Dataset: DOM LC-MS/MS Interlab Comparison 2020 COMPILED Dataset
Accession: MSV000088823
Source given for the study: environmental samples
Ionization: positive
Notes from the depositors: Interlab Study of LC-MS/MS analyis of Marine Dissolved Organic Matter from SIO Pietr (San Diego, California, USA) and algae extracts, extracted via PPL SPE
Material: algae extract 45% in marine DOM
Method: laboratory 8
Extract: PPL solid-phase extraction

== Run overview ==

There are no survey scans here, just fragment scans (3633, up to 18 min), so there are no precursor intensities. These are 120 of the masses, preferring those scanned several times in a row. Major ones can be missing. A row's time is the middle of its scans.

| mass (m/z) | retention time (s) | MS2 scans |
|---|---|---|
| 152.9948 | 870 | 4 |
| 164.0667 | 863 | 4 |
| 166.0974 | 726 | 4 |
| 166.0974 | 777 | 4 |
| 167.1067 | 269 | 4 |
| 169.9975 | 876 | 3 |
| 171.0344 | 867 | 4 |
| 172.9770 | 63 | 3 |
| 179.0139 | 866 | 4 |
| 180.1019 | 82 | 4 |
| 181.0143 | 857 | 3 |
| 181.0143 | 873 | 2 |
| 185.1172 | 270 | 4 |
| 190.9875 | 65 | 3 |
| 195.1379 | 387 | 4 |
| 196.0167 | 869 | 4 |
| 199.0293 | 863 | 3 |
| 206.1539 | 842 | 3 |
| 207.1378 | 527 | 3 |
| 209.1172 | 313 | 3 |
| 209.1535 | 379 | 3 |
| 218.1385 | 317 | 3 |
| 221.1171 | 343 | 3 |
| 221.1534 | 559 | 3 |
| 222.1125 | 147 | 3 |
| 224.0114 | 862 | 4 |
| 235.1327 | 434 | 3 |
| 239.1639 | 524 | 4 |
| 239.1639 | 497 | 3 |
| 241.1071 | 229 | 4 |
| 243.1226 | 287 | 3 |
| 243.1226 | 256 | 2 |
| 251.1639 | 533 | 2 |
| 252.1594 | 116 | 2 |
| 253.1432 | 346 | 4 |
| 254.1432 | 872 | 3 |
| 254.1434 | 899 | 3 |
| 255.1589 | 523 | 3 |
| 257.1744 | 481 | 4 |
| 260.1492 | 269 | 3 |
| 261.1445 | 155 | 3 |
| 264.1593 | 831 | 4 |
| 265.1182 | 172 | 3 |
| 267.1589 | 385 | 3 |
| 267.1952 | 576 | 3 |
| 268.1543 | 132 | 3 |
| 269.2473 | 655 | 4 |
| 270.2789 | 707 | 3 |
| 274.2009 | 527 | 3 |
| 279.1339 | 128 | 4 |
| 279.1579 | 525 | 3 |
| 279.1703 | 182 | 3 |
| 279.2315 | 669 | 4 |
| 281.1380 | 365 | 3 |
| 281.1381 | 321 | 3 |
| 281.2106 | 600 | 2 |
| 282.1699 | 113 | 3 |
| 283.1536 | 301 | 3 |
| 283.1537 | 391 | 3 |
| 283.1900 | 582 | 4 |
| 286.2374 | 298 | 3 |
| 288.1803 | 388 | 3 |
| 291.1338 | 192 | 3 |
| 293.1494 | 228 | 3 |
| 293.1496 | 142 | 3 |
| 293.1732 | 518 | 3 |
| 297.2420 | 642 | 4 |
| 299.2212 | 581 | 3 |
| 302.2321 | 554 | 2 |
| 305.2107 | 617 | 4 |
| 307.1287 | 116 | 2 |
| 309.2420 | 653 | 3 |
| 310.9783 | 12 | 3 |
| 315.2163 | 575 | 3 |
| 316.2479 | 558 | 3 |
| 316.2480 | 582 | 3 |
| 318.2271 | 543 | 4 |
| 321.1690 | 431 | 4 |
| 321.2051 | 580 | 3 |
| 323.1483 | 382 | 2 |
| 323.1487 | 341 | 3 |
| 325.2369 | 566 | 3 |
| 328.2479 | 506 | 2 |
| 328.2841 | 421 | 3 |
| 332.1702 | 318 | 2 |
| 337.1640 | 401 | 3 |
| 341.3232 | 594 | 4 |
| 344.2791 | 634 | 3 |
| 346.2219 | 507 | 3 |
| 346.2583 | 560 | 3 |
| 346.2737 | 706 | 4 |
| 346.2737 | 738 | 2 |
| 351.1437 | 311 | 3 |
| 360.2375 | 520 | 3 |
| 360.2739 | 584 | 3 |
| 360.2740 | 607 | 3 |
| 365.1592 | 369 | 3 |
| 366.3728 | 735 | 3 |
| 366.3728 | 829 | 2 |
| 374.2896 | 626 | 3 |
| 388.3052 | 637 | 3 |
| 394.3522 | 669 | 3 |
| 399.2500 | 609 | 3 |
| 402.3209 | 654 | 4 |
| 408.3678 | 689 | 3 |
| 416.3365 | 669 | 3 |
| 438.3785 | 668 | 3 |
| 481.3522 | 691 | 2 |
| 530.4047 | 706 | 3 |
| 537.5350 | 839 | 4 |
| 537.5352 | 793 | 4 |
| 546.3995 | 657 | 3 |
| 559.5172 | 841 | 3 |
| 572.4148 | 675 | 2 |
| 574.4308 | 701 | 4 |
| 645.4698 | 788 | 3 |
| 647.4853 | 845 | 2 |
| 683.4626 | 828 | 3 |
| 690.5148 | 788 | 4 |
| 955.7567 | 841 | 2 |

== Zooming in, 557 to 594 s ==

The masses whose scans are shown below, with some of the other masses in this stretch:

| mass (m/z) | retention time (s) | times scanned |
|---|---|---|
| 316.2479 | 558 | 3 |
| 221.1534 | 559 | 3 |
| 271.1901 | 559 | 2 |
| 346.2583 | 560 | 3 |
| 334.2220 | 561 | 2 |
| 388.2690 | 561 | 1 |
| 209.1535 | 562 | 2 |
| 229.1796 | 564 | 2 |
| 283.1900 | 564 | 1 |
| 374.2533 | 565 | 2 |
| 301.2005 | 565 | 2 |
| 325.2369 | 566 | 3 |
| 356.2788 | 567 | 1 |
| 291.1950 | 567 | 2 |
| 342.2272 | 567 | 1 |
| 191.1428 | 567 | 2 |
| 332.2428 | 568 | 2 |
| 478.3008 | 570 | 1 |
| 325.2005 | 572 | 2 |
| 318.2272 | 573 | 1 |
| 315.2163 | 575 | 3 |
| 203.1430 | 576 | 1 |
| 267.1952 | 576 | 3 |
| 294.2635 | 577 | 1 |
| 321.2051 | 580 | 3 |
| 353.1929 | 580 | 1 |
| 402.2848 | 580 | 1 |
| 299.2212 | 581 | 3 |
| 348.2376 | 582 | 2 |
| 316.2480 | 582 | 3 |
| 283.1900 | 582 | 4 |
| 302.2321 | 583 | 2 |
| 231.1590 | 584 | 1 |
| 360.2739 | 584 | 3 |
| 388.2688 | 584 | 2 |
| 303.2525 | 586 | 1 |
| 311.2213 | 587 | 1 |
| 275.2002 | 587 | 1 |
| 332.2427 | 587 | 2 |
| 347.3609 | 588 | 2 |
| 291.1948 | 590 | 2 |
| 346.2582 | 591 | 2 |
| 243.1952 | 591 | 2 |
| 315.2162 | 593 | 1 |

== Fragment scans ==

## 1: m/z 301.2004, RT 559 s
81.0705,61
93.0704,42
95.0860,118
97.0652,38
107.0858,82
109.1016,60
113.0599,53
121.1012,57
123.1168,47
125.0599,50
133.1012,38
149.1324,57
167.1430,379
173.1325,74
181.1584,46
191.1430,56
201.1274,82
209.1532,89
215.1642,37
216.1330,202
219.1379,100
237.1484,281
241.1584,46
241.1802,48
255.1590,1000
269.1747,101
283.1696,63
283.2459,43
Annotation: Ion C16H29O5+, likely [M+H]+ of C16H28O5; structure open.
Assigned peaks:
  m/z 81.0705 C6H9+
  m/z 93.0704 C7H9+
  m/z 95.0860 C7H11+
  m/z 107.0858 C8H11+
  m/z 109.1016 C8H13+
  m/z 113.0599 C6H9O2+
  m/z 121.1012 C9H13+
  m/z 123.1168 C9H15+
  m/z 125.0599 C7H9O2+
  m/z 149.1324 C11H17+
  m/z 167.1430 C11H19O+
  m/z 173.1325 C13H17+
  m/z 181.1584 C12H21O+
  m/z 191.1430 C13H19O+
  m/z 201.1274 C14H17O+
  m/z 209.1532 C13H21O2+ (C3H8O3 lost)
  m/z 219.1379 C14H19O2+
  m/z 237.1484 C14H21O3+
  m/z 241.1802 C14H25O3+ (C2H4O2 lost)
  m/z 255.1590 C14H23O4+ (C2H6O lost)
  m/z 269.1747 C15H25O4+ (CH4O lost)

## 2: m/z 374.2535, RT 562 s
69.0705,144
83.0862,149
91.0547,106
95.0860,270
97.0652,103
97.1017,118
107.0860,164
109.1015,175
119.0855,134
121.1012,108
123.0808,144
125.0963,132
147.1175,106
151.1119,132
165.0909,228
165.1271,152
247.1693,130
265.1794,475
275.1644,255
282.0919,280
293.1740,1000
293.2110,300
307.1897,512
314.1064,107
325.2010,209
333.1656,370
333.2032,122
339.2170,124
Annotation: Ion C19H36NO6+, likely [M+NH4]+ of C19H32O6; structure open.
Assigned peaks:
  m/z 69.0705 C5H9+
  m/z 83.0862 C6H11+
  m/z 91.0547 C7H7+
  m/z 95.0860 C7H11+
  m/z 97.0652 C6H9O+
  m/z 97.1017 C7H13+
  m/z 107.0860 C8H11+
  m/z 109.1015 C8H13+
  m/z 119.0855 C9H11+
  m/z 121.1012 C9H13+
  m/z 123.0808 C8H11O+
  m/z 125.0963 C8H13O+
  m/z 147.1175 C11H15+
  m/z 151.1119 C10H15O+
  m/z 165.0909 C10H13O2+
  m/z 165.1271 C11H17O+
  m/z 247.1693 C16H23O2+
  m/z 265.1794 C16H25O3+
  m/z 275.1644 C17H23O3+
  m/z 293.2110 C18H29O3+
  m/z 325.2010 C18H29O5+
  m/z 339.2170 C19H31O5+ (H2O + NH3 lost)

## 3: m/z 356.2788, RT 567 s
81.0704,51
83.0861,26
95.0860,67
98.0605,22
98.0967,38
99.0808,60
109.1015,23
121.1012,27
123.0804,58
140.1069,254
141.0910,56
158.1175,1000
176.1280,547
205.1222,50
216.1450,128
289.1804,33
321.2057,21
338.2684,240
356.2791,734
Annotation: Composition C20H38NO4+; not identified further.
Assigned peaks:
  m/z 81.0704 C6H9+
  m/z 95.0860 C7H11+
  m/z 99.0808 C6H11O+
  m/z 123.0804 C8H11O+
  m/z 140.1069 C8H14NO+
  m/z 141.0910 C8H13O2+
  m/z 158.1175 C8H16NO2+
  m/z 176.1280 C8H18NO3+
  m/z 338.2684 C20H36NO3+ (H2O lost)
  m/z 356.2791 C20H38NO4+ (precursor)

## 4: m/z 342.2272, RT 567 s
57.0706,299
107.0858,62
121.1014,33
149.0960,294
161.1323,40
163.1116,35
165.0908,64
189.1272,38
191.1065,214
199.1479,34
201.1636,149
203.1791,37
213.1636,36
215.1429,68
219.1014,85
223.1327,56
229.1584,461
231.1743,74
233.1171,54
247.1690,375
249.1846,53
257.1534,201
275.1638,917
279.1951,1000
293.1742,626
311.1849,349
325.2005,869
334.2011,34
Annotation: Ion C18H32NO5+, likely [M+NH4]+ of C18H28O5; structure open.
Assigned peaks:
  m/z 57.0706 C4H9+
  m/z 107.0858 C8H11+
  m/z 149.0960 C10H13O+
  m/z 165.0908 C10H13O2+
  m/z 201.1636 C15H21+
  m/z 215.1429 C15H19O+
  m/z 223.1327 C13H19O3+
  m/z 229.1584 C16H21O+
  m/z 231.1743 C16H23O+
  m/z 247.1690 C16H23O2+
  m/z 249.1846 C16H25O2+ (C2H7NO3 lost)
  m/z 257.1534 C17H21O2+
  m/z 275.1638 C17H23O3+
  m/z 279.1951 C17H27O3+ (CH5NO2 lost)
  m/z 293.1742 C17H25O4+
  m/z 311.1849 C17H27O5+ (CH5N lost)
  m/z 325.2005 C18H29O5+ (NH3 lost)

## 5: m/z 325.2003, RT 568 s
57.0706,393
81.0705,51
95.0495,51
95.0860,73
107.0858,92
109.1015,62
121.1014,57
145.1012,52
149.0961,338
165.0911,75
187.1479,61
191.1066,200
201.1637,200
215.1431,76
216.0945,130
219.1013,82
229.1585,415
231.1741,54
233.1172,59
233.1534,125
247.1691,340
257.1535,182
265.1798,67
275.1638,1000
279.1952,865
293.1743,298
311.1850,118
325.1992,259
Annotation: Appears at about the same time as scan 4, and together they fit one molecule, C18H28O5, as [M+NH4]+ there and [M+H]+ here. That would make the ion C18H29O5+.
Assigned peaks:
  m/z 57.0706 C4H9+
  m/z 81.0705 C6H9+
  m/z 95.0495 C6H7O+
  m/z 95.0860 C7H11+
  m/z 107.0858 C8H11+
  m/z 109.1015 C8H13+
  m/z 121.1014 C9H13+
  m/z 145.1012 C11H13+
  m/z 149.0961 C10H13O+
  m/z 165.0911 C10H13O2+
  m/z 187.1479 C14H19+
  m/z 191.1066 C12H15O2+
  m/z 201.1637 C15H21+
  m/z 215.1431 C15H19O+
  m/z 229.1585 C16H21O+
  m/z 231.1741 C16H23O+ (C2H6O4 lost)
  m/z 233.1534 C15H21O2+ (C3H8O3 lost)
  m/z 247.1691 C16H23O2+ (C2H6O3 lost)
  m/z 257.1535 C17H21O2+
  m/z 265.1798 C16H25O3+ (C2H4O2 lost)
  m/z 275.1638 C17H23O3+
  m/z 279.1952 C17H27O3+ (CH2O2 lost)
  m/z 293.1743 C17H25O4+ (CH4O lost)
  m/z 311.1850 C17H27O5+ (CH2 lost)
  m/z 325.1992 C18H29O5+ (precursor)

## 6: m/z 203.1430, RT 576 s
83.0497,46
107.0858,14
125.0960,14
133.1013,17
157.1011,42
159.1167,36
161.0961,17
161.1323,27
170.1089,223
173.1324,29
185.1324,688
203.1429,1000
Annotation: Composition C14H19O+; not identified further.
Assigned peaks:
  m/z 83.0497 C5H7O+
  m/z 157.1011 C12H13+ (C2H6O lost)
  m/z 159.1167 C12H15+ (C2H4O lost)
  m/z 170.1089 C13H14+•
  m/z 173.1324 C13H17+ (CH2O lost)
  m/z 185.1324 C14H17+ (H2O lost)
  m/z 203.1429 C14H19O+ (precursor)

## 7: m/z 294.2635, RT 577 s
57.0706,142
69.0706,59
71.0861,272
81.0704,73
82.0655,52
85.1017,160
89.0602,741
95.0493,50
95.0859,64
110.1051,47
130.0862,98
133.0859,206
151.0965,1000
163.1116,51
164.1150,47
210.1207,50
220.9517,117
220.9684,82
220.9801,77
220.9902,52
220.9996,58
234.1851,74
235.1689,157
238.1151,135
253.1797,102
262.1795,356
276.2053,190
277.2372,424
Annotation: Ion C15H36NO4+, likely [M+NH4]+ of C15H32O4; structure open.
Assigned peaks:
  m/z 57.0706 C4H9+
  m/z 69.0706 C5H9+
  m/z 71.0861 C5H11+
  m/z 81.0704 C6H9+
  m/z 85.1017 C6H13+
  m/z 95.0493 C6H7O+
  m/z 95.0859 C7H11+
  m/z 151.0965 C6H15O4+
  m/z 277.2372 C15H33O4+ (NH3 lost)
Structure candidates for C15H32O4 [M+NH4]+, most likely first:
  2-[2-(2-nonoxyethoxy)ethoxy]ethanol, CCCCCCCCCOCCOCCOCCO (0.52)
  2-[2-[2-(7-methyloctoxy)ethoxy]ethoxy]ethanol, CC(C)CCCCCCOCCOCCOCCO (0.03)
  other (0.45)

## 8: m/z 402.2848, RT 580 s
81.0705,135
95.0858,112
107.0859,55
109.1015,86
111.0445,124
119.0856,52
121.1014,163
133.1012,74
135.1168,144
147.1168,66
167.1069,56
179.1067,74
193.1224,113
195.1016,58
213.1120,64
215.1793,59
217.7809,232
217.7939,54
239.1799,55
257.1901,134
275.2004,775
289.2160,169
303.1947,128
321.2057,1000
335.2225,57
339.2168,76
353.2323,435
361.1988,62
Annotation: Ion C21H40NO6+, likely [M+NH4]+ of C21H36O6; structure open.
Assigned peaks:
  m/z 81.0705 C6H9+
  m/z 95.0858 C7H11+
  m/z 107.0859 C8H11+
  m/z 109.1015 C8H13+
  m/z 111.0445 C6H7O2+
  m/z 119.0856 C9H11+
  m/z 121.1014 C9H13+
  m/z 133.1012 C10H13+
  m/z 135.1168 C10H15+
  m/z 147.1168 C11H15+
  m/z 167.1069 C10H15O2+
  m/z 179.1067 C11H15O2+
  m/z 193.1224 C12H17O2+
  m/z 195.1016 C11H15O3+
  m/z 213.1120 C11H17O4+
  m/z 215.1793 C16H23+
  m/z 239.1799 C18H23+
  m/z 257.1901 C18H25O+
  m/z 275.2004 C18H27O2+
  m/z 289.2160 C19H29O2+
  m/z 321.2057 C19H29O4+
  m/z 335.2225 C20H31O4+
  m/z 339.2168 C19H31O5+
  m/z 353.2323 C20H33O5+

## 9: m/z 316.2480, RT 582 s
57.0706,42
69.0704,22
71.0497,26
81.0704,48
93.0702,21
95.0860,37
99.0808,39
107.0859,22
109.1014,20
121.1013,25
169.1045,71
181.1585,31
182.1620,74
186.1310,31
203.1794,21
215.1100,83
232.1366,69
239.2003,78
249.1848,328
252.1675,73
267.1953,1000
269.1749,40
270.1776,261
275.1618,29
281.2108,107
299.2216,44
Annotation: Ion C17H34NO4+, likely [M+NH4]+ of C17H30O4; structure open.
Assigned peaks:
  m/z 57.0706 C4H9+
  m/z 81.0704 C6H9+
  m/z 239.2003 C15H27O2+ (C2H7NO2 lost)
  m/z 249.1848 C16H25O2+
  m/z 267.1953 C16H27O3+
  m/z 281.2108 C17H29O3+ (H2O + NH3 lost)
  m/z 299.2216 C17H31O4+ (NH3 lost)

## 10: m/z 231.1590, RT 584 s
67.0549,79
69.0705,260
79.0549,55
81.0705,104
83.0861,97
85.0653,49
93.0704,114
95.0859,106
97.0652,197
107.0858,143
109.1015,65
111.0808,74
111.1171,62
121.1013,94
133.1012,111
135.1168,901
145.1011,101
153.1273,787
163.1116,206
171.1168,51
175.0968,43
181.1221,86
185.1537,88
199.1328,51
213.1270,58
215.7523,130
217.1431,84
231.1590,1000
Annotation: Composition C12H23O4+; not identified further.
Assigned peaks:
  m/z 67.0549 C5H7+
  m/z 69.0705 C5H9+
  m/z 79.0549 C6H7+
  m/z 81.0705 C6H9+
  m/z 83.0861 C6H11+
  m/z 85.0653 C5H9O+
  m/z 93.0704 C7H9+
  m/z 95.0859 C7H11+
  m/z 97.0652 C6H9O+
  m/z 107.0858 C8H11+
  m/z 109.1015 C8H13+
  m/z 111.0808 C7H11O+
  m/z 111.1171 C8H15+
  m/z 121.1013 C9H13+
  m/z 133.1012 C10H13+
  m/z 135.1168 C10H15+
  m/z 145.1011 C11H13+
  m/z 153.1273 C10H17O+ (C2H6O3 lost)
  m/z 163.1116 C11H15O+
  m/z 175.0968 C8H15O4+ (C4H8 lost)
  m/z 181.1221 C11H17O2+
  m/z 185.1537 C11H21O2+ (CH2O2 lost)
  m/z 199.1328 C11H19O3+ (CH4O lost)
  m/z 217.1431 C11H21O4+ (CH2 lost)
  m/z 231.1590 C12H23O4+ (precursor)

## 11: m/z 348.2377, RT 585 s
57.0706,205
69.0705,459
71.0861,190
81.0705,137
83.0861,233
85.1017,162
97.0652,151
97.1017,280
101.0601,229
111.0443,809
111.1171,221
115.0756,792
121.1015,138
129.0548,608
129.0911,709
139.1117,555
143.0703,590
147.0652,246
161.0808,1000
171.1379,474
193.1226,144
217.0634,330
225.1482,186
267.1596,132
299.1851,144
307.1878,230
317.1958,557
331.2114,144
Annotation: Ion C17H34NO6+, likely [M+NH4]+ of C17H30O6; structure open.
Assigned peaks:
  m/z 57.0706 C4H9+
  m/z 69.0705 C5H9+
  m/z 71.0861 C5H11+
  m/z 81.0705 C6H9+
  m/z 83.0861 C6H11+
  m/z 85.1017 C6H13+
  m/z 97.0652 C6H9O+
  m/z 97.1017 C7H13+
  m/z 101.0601 C5H9O2+
  m/z 111.0443 C6H7O2+
  m/z 111.1171 C8H15+
  m/z 115.0756 C6H11O2+
  m/z 121.1015 C9H13+
  m/z 129.0548 C6H9O3+
  m/z 129.0911 C7H13O2+
  m/z 139.1117 C9H15O+
  m/z 143.0703 C7H11O3+
  m/z 147.0652 C6H11O4+
  m/z 161.0808 C7H13O4+
  m/z 171.1379 C10H19O2+
  m/z 267.1596 C15H23O4+
  m/z 299.1851 C16H27O5+
  m/z 317.1958 C16H29O6+ (CH5N lost)
  m/z 331.2114 C17H31O6+ (NH3 lost)

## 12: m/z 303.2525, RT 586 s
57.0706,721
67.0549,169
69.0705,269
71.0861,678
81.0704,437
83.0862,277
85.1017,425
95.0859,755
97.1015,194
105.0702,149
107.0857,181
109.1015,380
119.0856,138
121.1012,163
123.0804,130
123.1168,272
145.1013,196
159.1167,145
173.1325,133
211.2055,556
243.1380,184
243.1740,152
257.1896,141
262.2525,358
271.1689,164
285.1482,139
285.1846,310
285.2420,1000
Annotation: Level 3: C17H34O4 | [M+H]+ | MG 14:0 or isomer.
Assigned peaks:
  m/z 57.0706 C4H9+
  m/z 67.0549 C5H7+
  m/z 69.0705 C5H9+
  m/z 71.0861 C5H11+
  m/z 81.0704 C6H9+
  m/z 83.0862 C6H11+
  m/z 85.1017 C6H13+
  m/z 95.0859 C7H11+
  m/z 97.1015 C7H13+
  m/z 109.1015 C8H13+
  m/z 123.1168 C9H15+
  m/z 211.2055 C14H27O+ (C3H8O3 lost)
  m/z 285.2420 C17H33O3+ (H2O lost)

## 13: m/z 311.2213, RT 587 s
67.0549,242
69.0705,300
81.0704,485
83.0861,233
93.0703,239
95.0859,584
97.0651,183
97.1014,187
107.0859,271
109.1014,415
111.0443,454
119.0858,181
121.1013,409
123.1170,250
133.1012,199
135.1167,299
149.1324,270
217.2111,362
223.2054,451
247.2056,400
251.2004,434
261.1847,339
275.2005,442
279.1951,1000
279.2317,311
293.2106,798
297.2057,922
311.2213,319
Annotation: Composition C18H31O4+; not identified further.
Assigned peaks:
  m/z 67.0549 C5H7+
  m/z 69.0705 C5H9+
  m/z 81.0704 C6H9+
  m/z 83.0861 C6H11+
  m/z 93.0703 C7H9+
  m/z 95.0859 C7H11+
  m/z 97.0651 C6H9O+
  m/z 97.1014 C7H13+
  m/z 107.0859 C8H11+
  m/z 109.1014 C8H13+
  m/z 111.0443 C6H7O2+
  m/z 119.0858 C9H11+
  m/z 121.1013 C9H13+
  m/z 123.1170 C9H15+
  m/z 133.1012 C10H13+
  m/z 135.1167 C10H15+
  m/z 149.1324 C11H17+
  m/z 223.2054 C15H27O+ (C3H4O3 lost)
  m/z 247.2056 C17H27O+ (CH2O2 + H2O lost)
  m/z 251.2004 C16H27O2+ (C2H4O2 lost)
  m/z 261.1847 C17H25O2+
  m/z 275.2005 C18H27O2+ (2 H2O lost)
  m/z 279.1951 C17H27O3+ (CH4O lost)
  m/z 293.2106 C18H29O3+ (H2O lost)
  m/z 297.2057 C17H29O4+ (CH2 lost)
  m/z 311.2213 C18H31O4+ (precursor)

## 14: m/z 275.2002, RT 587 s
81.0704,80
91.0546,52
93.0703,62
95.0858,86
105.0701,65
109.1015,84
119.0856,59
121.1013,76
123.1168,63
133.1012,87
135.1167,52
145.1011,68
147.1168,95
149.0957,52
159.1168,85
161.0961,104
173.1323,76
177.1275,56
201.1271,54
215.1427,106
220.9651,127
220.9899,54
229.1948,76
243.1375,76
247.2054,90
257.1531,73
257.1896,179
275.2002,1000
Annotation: Composition C18H27O2+; not identified further.
Assigned peaks:
  m/z 81.0704 C6H9+
  m/z 91.0546 C7H7+
  m/z 93.0703 C7H9+
  m/z 95.0858 C7H11+
  m/z 105.0701 C8H9+
  m/z 109.1015 C8H13+
  m/z 119.0856 C9H11+
  m/z 121.1013 C9H13+
  m/z 123.1168 C9H15+
  m/z 133.1012 C10H13+
  m/z 135.1167 C10H15+
  m/z 145.1011 C11H13+
  m/z 147.1168 C11H15+
  m/z 149.0957 C10H13O+
  m/z 159.1168 C12H15+
  m/z 161.0961 C11H13O+
  m/z 173.1323 C13H17+
  m/z 177.1275 C12H17O+ (C6H10O lost)
  m/z 201.1271 C14H17O+ (C4H10O lost)
  m/z 215.1427 C15H19O+ (C3H8O lost)
  m/z 229.1948 C17H25+ (CH2O2 lost)
  m/z 247.2054 C17H27O+ (CO lost)
  m/z 257.1896 C18H25O+ (H2O lost)
  m/z 275.2002 C18H27O2+ (precursor)

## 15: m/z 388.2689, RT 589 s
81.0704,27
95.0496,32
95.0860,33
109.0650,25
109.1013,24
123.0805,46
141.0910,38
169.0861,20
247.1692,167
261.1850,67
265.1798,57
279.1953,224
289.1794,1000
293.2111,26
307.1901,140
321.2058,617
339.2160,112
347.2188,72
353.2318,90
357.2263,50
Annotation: Ion C20H38NO6+, likely [M+NH4]+ of C20H34O6; structure open.
Assigned peaks:
  m/z 123.0805 C8H11O+
  m/z 261.1850 C17H25O2+
  m/z 279.1953 C17H27O3+
  m/z 289.1794 C18H25O3+
  m/z 307.1901 C18H27O4+
  m/z 321.2058 C19H29O4+
  m/z 339.2160 C19H31O5+
  m/z 353.2318 C20H33O5+ (H2O + NH3 lost)

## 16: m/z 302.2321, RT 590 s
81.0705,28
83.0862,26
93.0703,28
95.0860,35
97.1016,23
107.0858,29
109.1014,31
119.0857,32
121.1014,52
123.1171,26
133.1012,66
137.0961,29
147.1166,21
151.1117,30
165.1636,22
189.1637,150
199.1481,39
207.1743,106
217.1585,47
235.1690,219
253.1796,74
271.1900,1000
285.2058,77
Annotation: Composition C16H32NO4+; not identified further.
Assigned peaks:
  m/z 121.1014 C9H13+
  m/z 133.1012 C10H13+
  m/z 189.1637 C14H21+
  m/z 207.1743 C14H23O+
  m/z 217.1585 C15H21O+
  m/z 235.1690 C15H23O2+
  m/z 253.1796 C15H25O3+
  m/z 271.1900 C15H27O4+ (CH5N lost)
  m/z 285.2058 C16H29O4+ (NH3 lost)

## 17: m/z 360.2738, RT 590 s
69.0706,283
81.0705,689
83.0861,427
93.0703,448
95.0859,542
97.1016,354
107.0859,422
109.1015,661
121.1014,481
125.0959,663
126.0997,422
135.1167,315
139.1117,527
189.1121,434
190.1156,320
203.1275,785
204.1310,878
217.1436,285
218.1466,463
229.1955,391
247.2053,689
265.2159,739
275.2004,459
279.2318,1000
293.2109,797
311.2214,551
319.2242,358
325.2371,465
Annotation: Ion C19H38NO5+, likely [M+NH4]+ of C19H34O5; structure open.
Assigned peaks:
  m/z 69.0706 C5H9+
  m/z 81.0705 C6H9+
  m/z 83.0861 C6H11+
  m/z 93.0703 C7H9+
  m/z 95.0859 C7H11+
  m/z 97.1016 C7H13+
  m/z 107.0859 C8H11+
  m/z 109.1015 C8H13+
  m/z 121.1014 C9H13+
  m/z 125.0959 C8H13O+
  m/z 135.1167 C10H15+
  m/z 139.1117 C9H15O+
  m/z 189.1121 C9H17O4+
  m/z 203.1275 C10H19O4+
  m/z 217.1436 C11H21O4+
  m/z 229.1955 C17H25+
  m/z 247.2053 C17H27O+
  m/z 265.2159 C17H29O2+
  m/z 275.2004 C18H27O2+
  m/z 279.2318 C18H31O2+
  m/z 293.2109 C18H29O3+
  m/z 311.2214 C18H31O4+
  m/z 325.2371 C19H33O4+ (H2O + NH3 lost)

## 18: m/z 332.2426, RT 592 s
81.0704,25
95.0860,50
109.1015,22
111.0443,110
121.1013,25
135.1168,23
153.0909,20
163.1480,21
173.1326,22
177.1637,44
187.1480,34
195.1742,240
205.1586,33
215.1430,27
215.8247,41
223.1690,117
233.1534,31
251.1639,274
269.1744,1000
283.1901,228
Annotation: Composition C17H34NO5+; not identified further.
Assigned peaks:
  m/z 95.0860 C7H11+
  m/z 111.0443 C6H7O2+
  m/z 177.1637 C13H21+
  m/z 195.1742 C13H23O+
  m/z 223.1690 C14H23O2+
  m/z 251.1639 C15H23O3+
  m/z 269.1744 C15H25O4+
  m/z 283.1901 C16H27O4+

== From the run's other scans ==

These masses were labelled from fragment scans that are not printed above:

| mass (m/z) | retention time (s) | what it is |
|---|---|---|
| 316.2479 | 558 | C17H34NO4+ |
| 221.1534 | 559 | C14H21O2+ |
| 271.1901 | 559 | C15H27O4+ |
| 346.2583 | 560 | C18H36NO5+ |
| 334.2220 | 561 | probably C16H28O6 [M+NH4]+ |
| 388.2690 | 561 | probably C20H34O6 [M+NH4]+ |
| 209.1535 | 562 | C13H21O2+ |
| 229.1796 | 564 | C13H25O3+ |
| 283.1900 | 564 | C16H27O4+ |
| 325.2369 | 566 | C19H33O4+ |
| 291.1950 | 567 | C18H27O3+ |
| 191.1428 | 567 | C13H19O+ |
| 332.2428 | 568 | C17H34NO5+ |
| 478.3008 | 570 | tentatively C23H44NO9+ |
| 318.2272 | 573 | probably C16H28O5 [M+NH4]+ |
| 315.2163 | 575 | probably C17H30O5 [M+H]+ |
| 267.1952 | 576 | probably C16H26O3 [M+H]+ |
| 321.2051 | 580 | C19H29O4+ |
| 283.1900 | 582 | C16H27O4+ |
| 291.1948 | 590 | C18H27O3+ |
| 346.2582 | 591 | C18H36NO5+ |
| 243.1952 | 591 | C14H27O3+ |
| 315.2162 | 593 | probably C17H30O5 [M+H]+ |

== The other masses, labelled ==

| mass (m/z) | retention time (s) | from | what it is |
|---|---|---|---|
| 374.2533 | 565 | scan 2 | probably C19H32O6 [M+NH4]+ |
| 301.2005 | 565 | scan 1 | probably C16H28O5 [M+H]+ |
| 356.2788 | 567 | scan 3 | C20H38NO4+ |
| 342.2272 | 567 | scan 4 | probably C18H28O5 [M+NH4]+ |
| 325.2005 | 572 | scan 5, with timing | probably [M+H]+ of the molecule that gives 342.2272 (C18H28O5) |
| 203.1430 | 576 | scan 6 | C14H19O+ |
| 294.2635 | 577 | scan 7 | probably C15H32O4 [M+NH4]+ |
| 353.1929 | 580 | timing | probably [M+Na]+ of the molecule that gives 348.2376 (C17H30O6) |
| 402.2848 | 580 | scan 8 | probably C21H36O6 [M+NH4]+ |
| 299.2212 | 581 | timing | probably [M+H]+ of the molecule that gives 316.2480 (C17H30O4) |
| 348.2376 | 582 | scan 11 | probably C17H30O6 [M+NH4]+ |
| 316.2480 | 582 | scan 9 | probably C17H30O4 [M+NH4]+ |
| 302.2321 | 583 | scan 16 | C16H32NO4+ |
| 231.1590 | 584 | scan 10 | C12H23O4+ |
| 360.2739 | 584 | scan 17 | probably C19H34O5 [M+NH4]+ |
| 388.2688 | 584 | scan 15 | probably C20H34O6 [M+NH4]+ |
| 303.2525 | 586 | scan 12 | tentatively MG 14:0 or an isomer, C17H34O4 [M+H]+ |
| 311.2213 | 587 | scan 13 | C18H31O4+ |
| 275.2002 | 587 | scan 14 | C18H27O2+ |
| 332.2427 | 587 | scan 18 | C17H34NO5+ |
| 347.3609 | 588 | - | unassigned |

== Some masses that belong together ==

- At 567 s, 2 masses probably come from one molecule, C18H28O5: 342.2272 [M+NH4]+ and 325.2005 [M+H]+.
- At 582 s, 2 masses probably come from one molecule, C17H30O6: 348.2376 [M+NH4]+ and 353.1929 [M+Na]+.
- At 582 s, 2 masses probably come from one molecule, C17H30O4: 316.2480 [M+NH4]+ and 299.2212 [M+H]+.